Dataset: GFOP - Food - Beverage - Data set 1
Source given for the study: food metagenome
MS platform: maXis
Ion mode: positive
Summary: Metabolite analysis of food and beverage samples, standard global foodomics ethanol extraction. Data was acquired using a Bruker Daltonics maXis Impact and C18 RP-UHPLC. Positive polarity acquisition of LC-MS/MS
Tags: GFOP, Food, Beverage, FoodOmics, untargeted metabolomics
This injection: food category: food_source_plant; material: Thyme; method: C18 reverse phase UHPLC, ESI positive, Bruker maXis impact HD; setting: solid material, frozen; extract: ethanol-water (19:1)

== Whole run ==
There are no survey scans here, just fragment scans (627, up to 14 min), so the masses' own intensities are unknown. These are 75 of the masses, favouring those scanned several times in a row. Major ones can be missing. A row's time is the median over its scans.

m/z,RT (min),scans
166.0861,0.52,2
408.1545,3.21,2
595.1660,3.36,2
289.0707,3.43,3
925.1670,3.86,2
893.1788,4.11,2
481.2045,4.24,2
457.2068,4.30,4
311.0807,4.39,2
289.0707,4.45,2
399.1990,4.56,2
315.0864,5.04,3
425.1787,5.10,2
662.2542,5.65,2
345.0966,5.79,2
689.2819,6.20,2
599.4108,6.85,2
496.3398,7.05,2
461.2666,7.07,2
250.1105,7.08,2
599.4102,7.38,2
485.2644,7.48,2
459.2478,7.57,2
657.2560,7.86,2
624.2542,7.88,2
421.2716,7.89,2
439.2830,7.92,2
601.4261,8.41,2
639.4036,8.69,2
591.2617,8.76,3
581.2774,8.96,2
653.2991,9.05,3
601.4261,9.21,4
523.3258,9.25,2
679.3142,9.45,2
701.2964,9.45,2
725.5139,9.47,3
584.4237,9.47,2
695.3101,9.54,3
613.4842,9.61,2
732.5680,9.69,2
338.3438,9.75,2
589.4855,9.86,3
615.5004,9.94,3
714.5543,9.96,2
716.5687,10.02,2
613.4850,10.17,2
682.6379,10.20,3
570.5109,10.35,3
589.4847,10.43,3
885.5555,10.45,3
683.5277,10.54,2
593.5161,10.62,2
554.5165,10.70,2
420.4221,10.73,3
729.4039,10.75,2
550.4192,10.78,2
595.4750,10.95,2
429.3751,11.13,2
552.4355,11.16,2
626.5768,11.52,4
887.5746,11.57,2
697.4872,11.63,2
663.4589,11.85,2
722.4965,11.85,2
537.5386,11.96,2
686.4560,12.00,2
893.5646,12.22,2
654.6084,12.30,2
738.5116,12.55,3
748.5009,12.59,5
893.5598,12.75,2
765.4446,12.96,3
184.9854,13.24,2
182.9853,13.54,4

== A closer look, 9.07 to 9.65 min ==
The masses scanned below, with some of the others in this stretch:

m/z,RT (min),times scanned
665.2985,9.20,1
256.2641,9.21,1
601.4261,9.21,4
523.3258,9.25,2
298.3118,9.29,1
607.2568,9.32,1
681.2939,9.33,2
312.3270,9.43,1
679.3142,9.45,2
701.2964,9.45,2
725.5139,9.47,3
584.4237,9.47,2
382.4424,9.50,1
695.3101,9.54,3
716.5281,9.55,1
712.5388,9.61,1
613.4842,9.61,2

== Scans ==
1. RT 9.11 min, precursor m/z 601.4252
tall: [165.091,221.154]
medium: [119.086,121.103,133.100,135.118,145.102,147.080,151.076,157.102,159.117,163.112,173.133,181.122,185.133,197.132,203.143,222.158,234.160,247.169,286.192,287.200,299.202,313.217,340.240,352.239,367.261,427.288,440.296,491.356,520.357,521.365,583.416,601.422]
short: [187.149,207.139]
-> Ion formula C40H57O4+; adduct and structure open. (p = 1.00).
Peak assignments: 119.086 = C9H11+; 133.100 = C10H13+; 145.102 = C11H13+; 147.080 = C10H11O+; 151.076 = C9H11O2+; 157.102 = C12H13+; 159.117 = C12H15+; 163.112 = C11H15O+; 165.091 = C10H13O2+; 173.133 = C13H17+; 181.122 = C11H17O2+; 185.133 = C14H17+; 187.149 = C14H19+; 197.132 = C15H17+; 203.143 = C14H19O+; 207.139 = C13H19O2+; 221.154 = C14H21O2+; 247.169 = C16H23O2+; 287.200 = C19H27O2+; 313.217 = C21H29O2+; 340.240 = C23H32O2+•; 521.365 = C34H49O4+; 583.416 = C40H55O3+; 601.422 = C40H57O4+ (precursor)

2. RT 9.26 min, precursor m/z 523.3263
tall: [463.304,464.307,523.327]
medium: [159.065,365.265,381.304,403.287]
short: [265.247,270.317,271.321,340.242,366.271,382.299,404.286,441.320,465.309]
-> Ion C27H48NaO8+, likely [M+Na]+ of C27H48O8; structure open. A better scan would help confirm this. (p = 0.76).
Peak assignments: 159.065 = C7H11O4+; 365.265 = C20H38NaO4+; 463.304 = C25H44NaO6+; 523.327 = C27H48NaO8+ (precursor)
Possible structures for C27H48O8 [M+Na]+ (probability): 2,3-diacetyloxypropyl 12-acetyloxyoctadecanoate, CCCCCCC(CCCCCCCCCCC(=O)OCC(COC(C)=O)OC(C)=O)OC(C)=O: 0.13; CCCCCCCC(CCCCCCCCCC(=O)OCC(COC(C)=O)OC(C)=O)OC(C)=O: 0.06; 2,3-diacetyloxypropyl 3-acetyloxyoctadecanoate, CCCCCCCCCCCCCCCC(CC(=O)OCC(COC(C)=O)OC(C)=O)OC(C)=O: 0.03; 1,3-diacetyloxypropan-2-yl 12-acetyloxyoctadecanoate, CCCCCCC(CCCCCCCCCCC(=O)OC(COC(C)=O)COC(C)=O)OC(C)=O: 0.03; 1,3-diacetyloxypropan-2-yl 9-acetyloxyoctadecanoate, CCCCCCCCCC(CCCCCCCC(=O)OC(COC(C)=O)COC(C)=O)OC(C)=O: 0.03; not listed: 0.72

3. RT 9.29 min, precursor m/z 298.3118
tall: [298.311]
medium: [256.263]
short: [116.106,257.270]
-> Ion C19H40NO+, likely [M+H]+ of C19H39NO; structure open. (p = 0.99). Class: Fatty Acyls.
Peak assignments: 256.263 = C16H34NO+; 298.311 = C19H40NO+ (precursor)
Possible structures for C19H39NO [M+H]+ (probability): Hexadecanoic acid propylamide, CCCCCCCCCCCCCCCC(=O)NCCC: 0.15; Palmitoylisopropylamide, CCCCCCCCCCCCCCCC(=O)NC(C)C: 0.09; not listed: 0.76

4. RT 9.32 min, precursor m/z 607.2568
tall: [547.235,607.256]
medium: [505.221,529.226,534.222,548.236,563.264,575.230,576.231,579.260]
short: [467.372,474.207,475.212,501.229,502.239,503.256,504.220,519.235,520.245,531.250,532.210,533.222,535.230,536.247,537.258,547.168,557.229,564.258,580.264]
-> Mass differences fit CH4O to 575.230, C2H4O2 to 547.235. No confident formula. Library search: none.

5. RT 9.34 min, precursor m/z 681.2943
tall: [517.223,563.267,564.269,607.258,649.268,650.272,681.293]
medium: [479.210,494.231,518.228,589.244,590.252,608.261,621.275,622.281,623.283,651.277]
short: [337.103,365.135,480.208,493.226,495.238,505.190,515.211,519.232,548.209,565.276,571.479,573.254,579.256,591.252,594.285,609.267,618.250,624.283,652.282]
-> Mass differences fit CH4O to 649.268, C2H4O2 to 621.275. No confident formula. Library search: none.

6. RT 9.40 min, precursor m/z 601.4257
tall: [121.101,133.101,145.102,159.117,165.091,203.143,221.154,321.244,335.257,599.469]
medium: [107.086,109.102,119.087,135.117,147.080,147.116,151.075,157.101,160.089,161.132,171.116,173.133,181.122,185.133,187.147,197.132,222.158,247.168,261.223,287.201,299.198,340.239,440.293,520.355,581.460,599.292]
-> Ion formula C40H57O4+; adduct and structure open. (p = 0.98). Class: Prenol lipids.
Peak assignments: 107.086 = C8H11+; 109.102 = C8H13+; 119.087 = C9H11+; 121.101 = C9H13+; 133.101 = C10H13+; 135.117 = C10H15+; 145.102 = C11H13+; 147.080 = C10H11O+; 147.116 = C11H15+; 151.075 = C9H11O2+; 157.101 = C12H13+; 159.117 = C12H15+; 160.089 = C11H12O+•; 161.132 = C12H17+; 165.091 = C10H13O2+; 171.116 = C13H15+; 173.133 = C13H17+; 181.122 = C11H17O2+; 185.133 = C14H17+; 197.132 = C15H17+; 203.143 = C14H19O+; 221.154 = C14H21O2+; 287.201 = C19H27O2+; 335.257 = C21H35O3+; 340.239 = C23H32O2+•; 440.293 = C28H40O4+•; 520.355 = C34H48O4+•

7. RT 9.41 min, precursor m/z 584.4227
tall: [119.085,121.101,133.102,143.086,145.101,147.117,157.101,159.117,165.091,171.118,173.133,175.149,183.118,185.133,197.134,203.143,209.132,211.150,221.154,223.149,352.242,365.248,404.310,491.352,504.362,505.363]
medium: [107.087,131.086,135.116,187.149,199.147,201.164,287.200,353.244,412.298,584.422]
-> Fragments with one fitting formula: 173.133 C13H17+, 171.118 C13H15+, 159.117 C12H15+, 157.101 C12H13+, 147.117 C11H15+, 145.101 C11H13+, 143.086 C11H11+, 135.116 C10H15+, 133.102 C10H13+, 131.086 C10H11+, 121.101 C9H13+, 119.085 C9H11+. No confident formula. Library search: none.

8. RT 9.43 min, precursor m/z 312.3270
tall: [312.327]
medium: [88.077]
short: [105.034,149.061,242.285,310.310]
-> Ion formula C20H42NO+; adduct and structure open. A better scan would help confirm this.

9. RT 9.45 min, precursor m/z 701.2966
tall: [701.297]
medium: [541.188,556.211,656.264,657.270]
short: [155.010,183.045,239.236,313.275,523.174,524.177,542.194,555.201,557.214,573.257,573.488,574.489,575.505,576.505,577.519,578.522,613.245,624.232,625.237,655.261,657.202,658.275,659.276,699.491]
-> Tentative composition C39H42N4NaO7+. (p = 0.69). Class: Tetrapyrroles and derivatives. Another ion of the same compound would help confirm this.
Peak assignments: 183.045 = C12H7O2+; 555.201 = C32H28N4NaO4+; 573.257 = C31H38N2NaO7+; 701.297 = C39H42N4NaO7+ (precursor)

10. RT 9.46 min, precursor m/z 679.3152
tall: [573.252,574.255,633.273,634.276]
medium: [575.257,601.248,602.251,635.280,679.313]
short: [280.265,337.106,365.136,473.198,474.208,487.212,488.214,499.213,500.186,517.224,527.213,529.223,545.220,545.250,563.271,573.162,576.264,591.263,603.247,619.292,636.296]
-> Ion C39H43N4O7+, likely [M+H]+ of C39H42N4O7; structure open. (p = 0.70). Class: Tetrapyrroles and derivatives.
Peak assignments: 573.252 = C35H33N4O4+; 601.248 = C36H33N4O5+; 633.273 = C37H37N4O6+; 679.313 = C39H43N4O7+ (precursor)

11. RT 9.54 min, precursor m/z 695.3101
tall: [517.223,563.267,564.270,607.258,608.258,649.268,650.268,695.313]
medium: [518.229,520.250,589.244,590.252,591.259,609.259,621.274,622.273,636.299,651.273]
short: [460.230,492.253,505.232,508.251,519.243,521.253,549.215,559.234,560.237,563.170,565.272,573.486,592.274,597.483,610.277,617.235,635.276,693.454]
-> Mass differences fit C2H6O to 649.268, C5H8O4 to 563.267. No confident formula. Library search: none.

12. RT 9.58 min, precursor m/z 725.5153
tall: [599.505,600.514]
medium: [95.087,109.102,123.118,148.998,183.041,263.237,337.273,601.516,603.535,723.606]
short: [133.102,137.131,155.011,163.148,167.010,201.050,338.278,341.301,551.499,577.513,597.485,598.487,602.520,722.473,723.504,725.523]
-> Ion C41H74O8P+, likely [M+H]+ of C41H73O8P; structure open. (p = 0.95).
Peak assignments: 163.148 = C12H19+; 183.041 = C5H12O5P+; 263.237 = C18H31O+; 337.273 = C21H37O3+; 599.505 = C39H67O4+; 600.514 = C39H68O4+•; 603.535 = C39H71O4+

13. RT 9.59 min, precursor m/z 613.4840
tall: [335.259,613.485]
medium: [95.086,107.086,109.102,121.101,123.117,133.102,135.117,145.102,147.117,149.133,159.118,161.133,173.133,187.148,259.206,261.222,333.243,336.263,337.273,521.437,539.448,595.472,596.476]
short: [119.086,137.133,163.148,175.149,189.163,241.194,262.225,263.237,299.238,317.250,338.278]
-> Ion formula C39H65O5+; adduct and structure open. (p = 1.00).
Peak assignments: 95.086 = C7H11+; 107.086 = C8H11+; 119.086 = C9H11+; 121.101 = C9H13+; 123.117 = C9H15+; 133.102 = C10H13+; 135.117 = C10H15+; 137.133 = C10H17+; 145.102 = C11H13+; 147.117 = C11H15+; 149.133 = C11H17+; 159.118 = C12H15+; 161.133 = C12H17+; 163.148 = C12H19+; 173.133 = C13H17+; 175.149 = C13H19+; 187.148 = C14H19+; 189.163 = C14H21+; 241.194 = C18H25+; 259.206 = C18H27O+; 261.222 = C18H29O+; 263.237 = C18H31O+; 299.238 = C21H31O+; 333.243 = C21H33O3+; 335.259 = C21H35O3+; 337.273 = C21H37O3+; 521.437 = C36H57O2+; 539.448 = C36H59O3+; 595.472 = C39H63O4+; 613.485 = C39H65O5+ (precursor)

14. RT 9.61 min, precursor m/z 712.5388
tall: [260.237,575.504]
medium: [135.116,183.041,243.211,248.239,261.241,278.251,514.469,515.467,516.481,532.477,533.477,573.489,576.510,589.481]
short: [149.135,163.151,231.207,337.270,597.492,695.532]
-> Tentatively the lipid HexCer 34:3;O3 (C40H73NO9, [M+H]+). (p = 0.67).
Peak assignments: 135.116 = C10H15+; 243.211 = C18H27+; 248.239 = C17H30N+; 260.237 = C18H30N+; 515.467 = C31H63O5+; 573.489 = C37H65O4+; 575.504 = C37H67O4+; 589.481 = C37H65O5+

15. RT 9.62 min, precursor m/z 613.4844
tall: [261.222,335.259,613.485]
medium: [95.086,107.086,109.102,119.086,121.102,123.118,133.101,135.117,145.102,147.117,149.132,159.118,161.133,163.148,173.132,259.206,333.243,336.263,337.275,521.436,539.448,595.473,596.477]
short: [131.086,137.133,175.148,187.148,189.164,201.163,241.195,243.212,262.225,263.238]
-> Ion formula C39H65O5+; adduct and structure open. (p = 1.00). Class: Glycerolipids.
Peak assignments: 95.086 = C7H11+; 107.086 = C8H11+; 109.102 = C8H13+; 119.086 = C9H11+; 121.102 = C9H13+; 123.118 = C9H15+; 131.086 = C10H11+; 133.101 = C10H13+; 135.117 = C10H15+; 137.133 = C10H17+; 145.102 = C11H13+; 147.117 = C11H15+; 149.132 = C11H17+; 159.118 = C12H15+; 161.133 = C12H17+; 163.148 = C12H19+; 173.132 = C13H17+; 175.148 = C13H19+; 187.148 = C14H19+; 189.164 = C14H21+; 241.195 = C18H25+; 243.212 = C18H27+; 259.206 = C18H27O+; 261.222 = C18H29O+; 263.238 = C18H31O+; 333.243 = C21H33O3+; 335.259 = C21H35O3+; 337.275 = C21H37O3+; 521.436 = C36H57O2+; 539.448 = C36H59O3+; 595.473 = C39H63O4+; 613.485 = C39H65O5+ (precursor)

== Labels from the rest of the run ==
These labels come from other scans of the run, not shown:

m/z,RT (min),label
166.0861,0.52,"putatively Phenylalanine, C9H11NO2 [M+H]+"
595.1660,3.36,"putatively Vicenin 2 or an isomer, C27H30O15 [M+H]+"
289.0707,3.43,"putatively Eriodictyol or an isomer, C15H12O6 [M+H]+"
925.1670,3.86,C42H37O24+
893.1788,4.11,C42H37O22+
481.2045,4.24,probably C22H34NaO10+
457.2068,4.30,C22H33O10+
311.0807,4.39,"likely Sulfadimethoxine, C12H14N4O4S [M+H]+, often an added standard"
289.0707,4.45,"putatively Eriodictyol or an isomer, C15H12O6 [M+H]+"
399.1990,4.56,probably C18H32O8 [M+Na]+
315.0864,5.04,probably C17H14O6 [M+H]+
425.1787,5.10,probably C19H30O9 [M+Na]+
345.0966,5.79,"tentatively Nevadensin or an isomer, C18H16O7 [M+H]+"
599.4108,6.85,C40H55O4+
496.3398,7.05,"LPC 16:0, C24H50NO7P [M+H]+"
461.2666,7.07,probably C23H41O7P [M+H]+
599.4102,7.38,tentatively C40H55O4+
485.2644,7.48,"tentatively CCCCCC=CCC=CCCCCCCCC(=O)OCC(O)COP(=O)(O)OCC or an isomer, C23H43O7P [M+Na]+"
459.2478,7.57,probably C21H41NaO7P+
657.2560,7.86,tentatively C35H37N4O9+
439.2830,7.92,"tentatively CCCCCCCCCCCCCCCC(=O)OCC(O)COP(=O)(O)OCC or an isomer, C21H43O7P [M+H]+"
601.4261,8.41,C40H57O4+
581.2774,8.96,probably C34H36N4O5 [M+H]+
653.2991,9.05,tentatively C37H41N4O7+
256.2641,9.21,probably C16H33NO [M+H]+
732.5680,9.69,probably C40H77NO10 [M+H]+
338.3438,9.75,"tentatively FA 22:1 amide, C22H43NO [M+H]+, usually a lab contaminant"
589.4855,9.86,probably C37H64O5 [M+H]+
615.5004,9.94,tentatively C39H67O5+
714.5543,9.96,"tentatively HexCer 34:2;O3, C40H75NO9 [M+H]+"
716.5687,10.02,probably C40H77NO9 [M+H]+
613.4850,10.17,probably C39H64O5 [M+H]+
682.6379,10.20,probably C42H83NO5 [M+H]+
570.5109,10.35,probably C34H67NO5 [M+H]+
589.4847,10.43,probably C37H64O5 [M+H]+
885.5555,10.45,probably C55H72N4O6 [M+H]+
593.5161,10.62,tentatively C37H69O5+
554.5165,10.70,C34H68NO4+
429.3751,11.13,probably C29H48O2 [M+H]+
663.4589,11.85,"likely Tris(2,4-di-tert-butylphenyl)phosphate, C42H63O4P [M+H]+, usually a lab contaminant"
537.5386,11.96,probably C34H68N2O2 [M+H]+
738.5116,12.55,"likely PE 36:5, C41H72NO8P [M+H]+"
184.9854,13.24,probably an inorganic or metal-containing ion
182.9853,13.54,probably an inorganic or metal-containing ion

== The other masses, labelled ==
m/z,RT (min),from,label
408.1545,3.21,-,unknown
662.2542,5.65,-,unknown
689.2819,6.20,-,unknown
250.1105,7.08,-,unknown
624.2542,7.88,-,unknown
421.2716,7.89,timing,probably [M+H-H2O]+ of the molecule that gives 439.2830 (tentatively CCCCCCCCCCCCCCCC(=O)OCC(O)COP(=O)(O)OCC or an isomer)
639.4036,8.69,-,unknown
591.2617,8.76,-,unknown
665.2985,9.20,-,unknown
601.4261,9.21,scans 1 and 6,C40H57O4+
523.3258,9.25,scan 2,probably C27H48O8 [M+Na]+
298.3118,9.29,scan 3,probably C19H39NO [M+H]+
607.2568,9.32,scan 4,unknown
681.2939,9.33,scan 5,unknown
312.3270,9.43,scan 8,probably C20H42NO+
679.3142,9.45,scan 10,probably C39H42N4O7 [M+H]+
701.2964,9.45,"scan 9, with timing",probably [M+Na]+ of the molecule that gives 679.3142 (C39H42N4O7)
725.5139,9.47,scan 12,probably C41H73O8P [M+H]+
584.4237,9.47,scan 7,unknown
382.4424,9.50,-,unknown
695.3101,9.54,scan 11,unknown
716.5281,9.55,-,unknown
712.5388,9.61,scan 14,"tentatively HexCer 34:3;O3, C40H73NO9 [M+H]+"
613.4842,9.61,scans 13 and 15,C39H65O5+
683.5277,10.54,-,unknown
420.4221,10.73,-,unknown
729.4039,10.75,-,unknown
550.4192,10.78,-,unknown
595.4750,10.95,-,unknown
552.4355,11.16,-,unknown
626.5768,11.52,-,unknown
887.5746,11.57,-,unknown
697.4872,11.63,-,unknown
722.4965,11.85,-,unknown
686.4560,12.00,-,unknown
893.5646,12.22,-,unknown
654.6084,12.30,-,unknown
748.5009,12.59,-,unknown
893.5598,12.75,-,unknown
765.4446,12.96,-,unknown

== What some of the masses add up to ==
- At 7.92 min, 2 masses probably come from one molecule, tentatively CCCCCCCCCCCCCCCC(=O)OCC(O)COP(=O)(O)OCC or an isomer (C21H43O7P): 439.2830 [M+H]+ and 421.2716 [M+H-H2O]+.
- At 9.45 min, 2 masses probably come from one molecule, C39H42N4O7: 679.3142 [M+H]+ and 701.2964 [M+Na]+.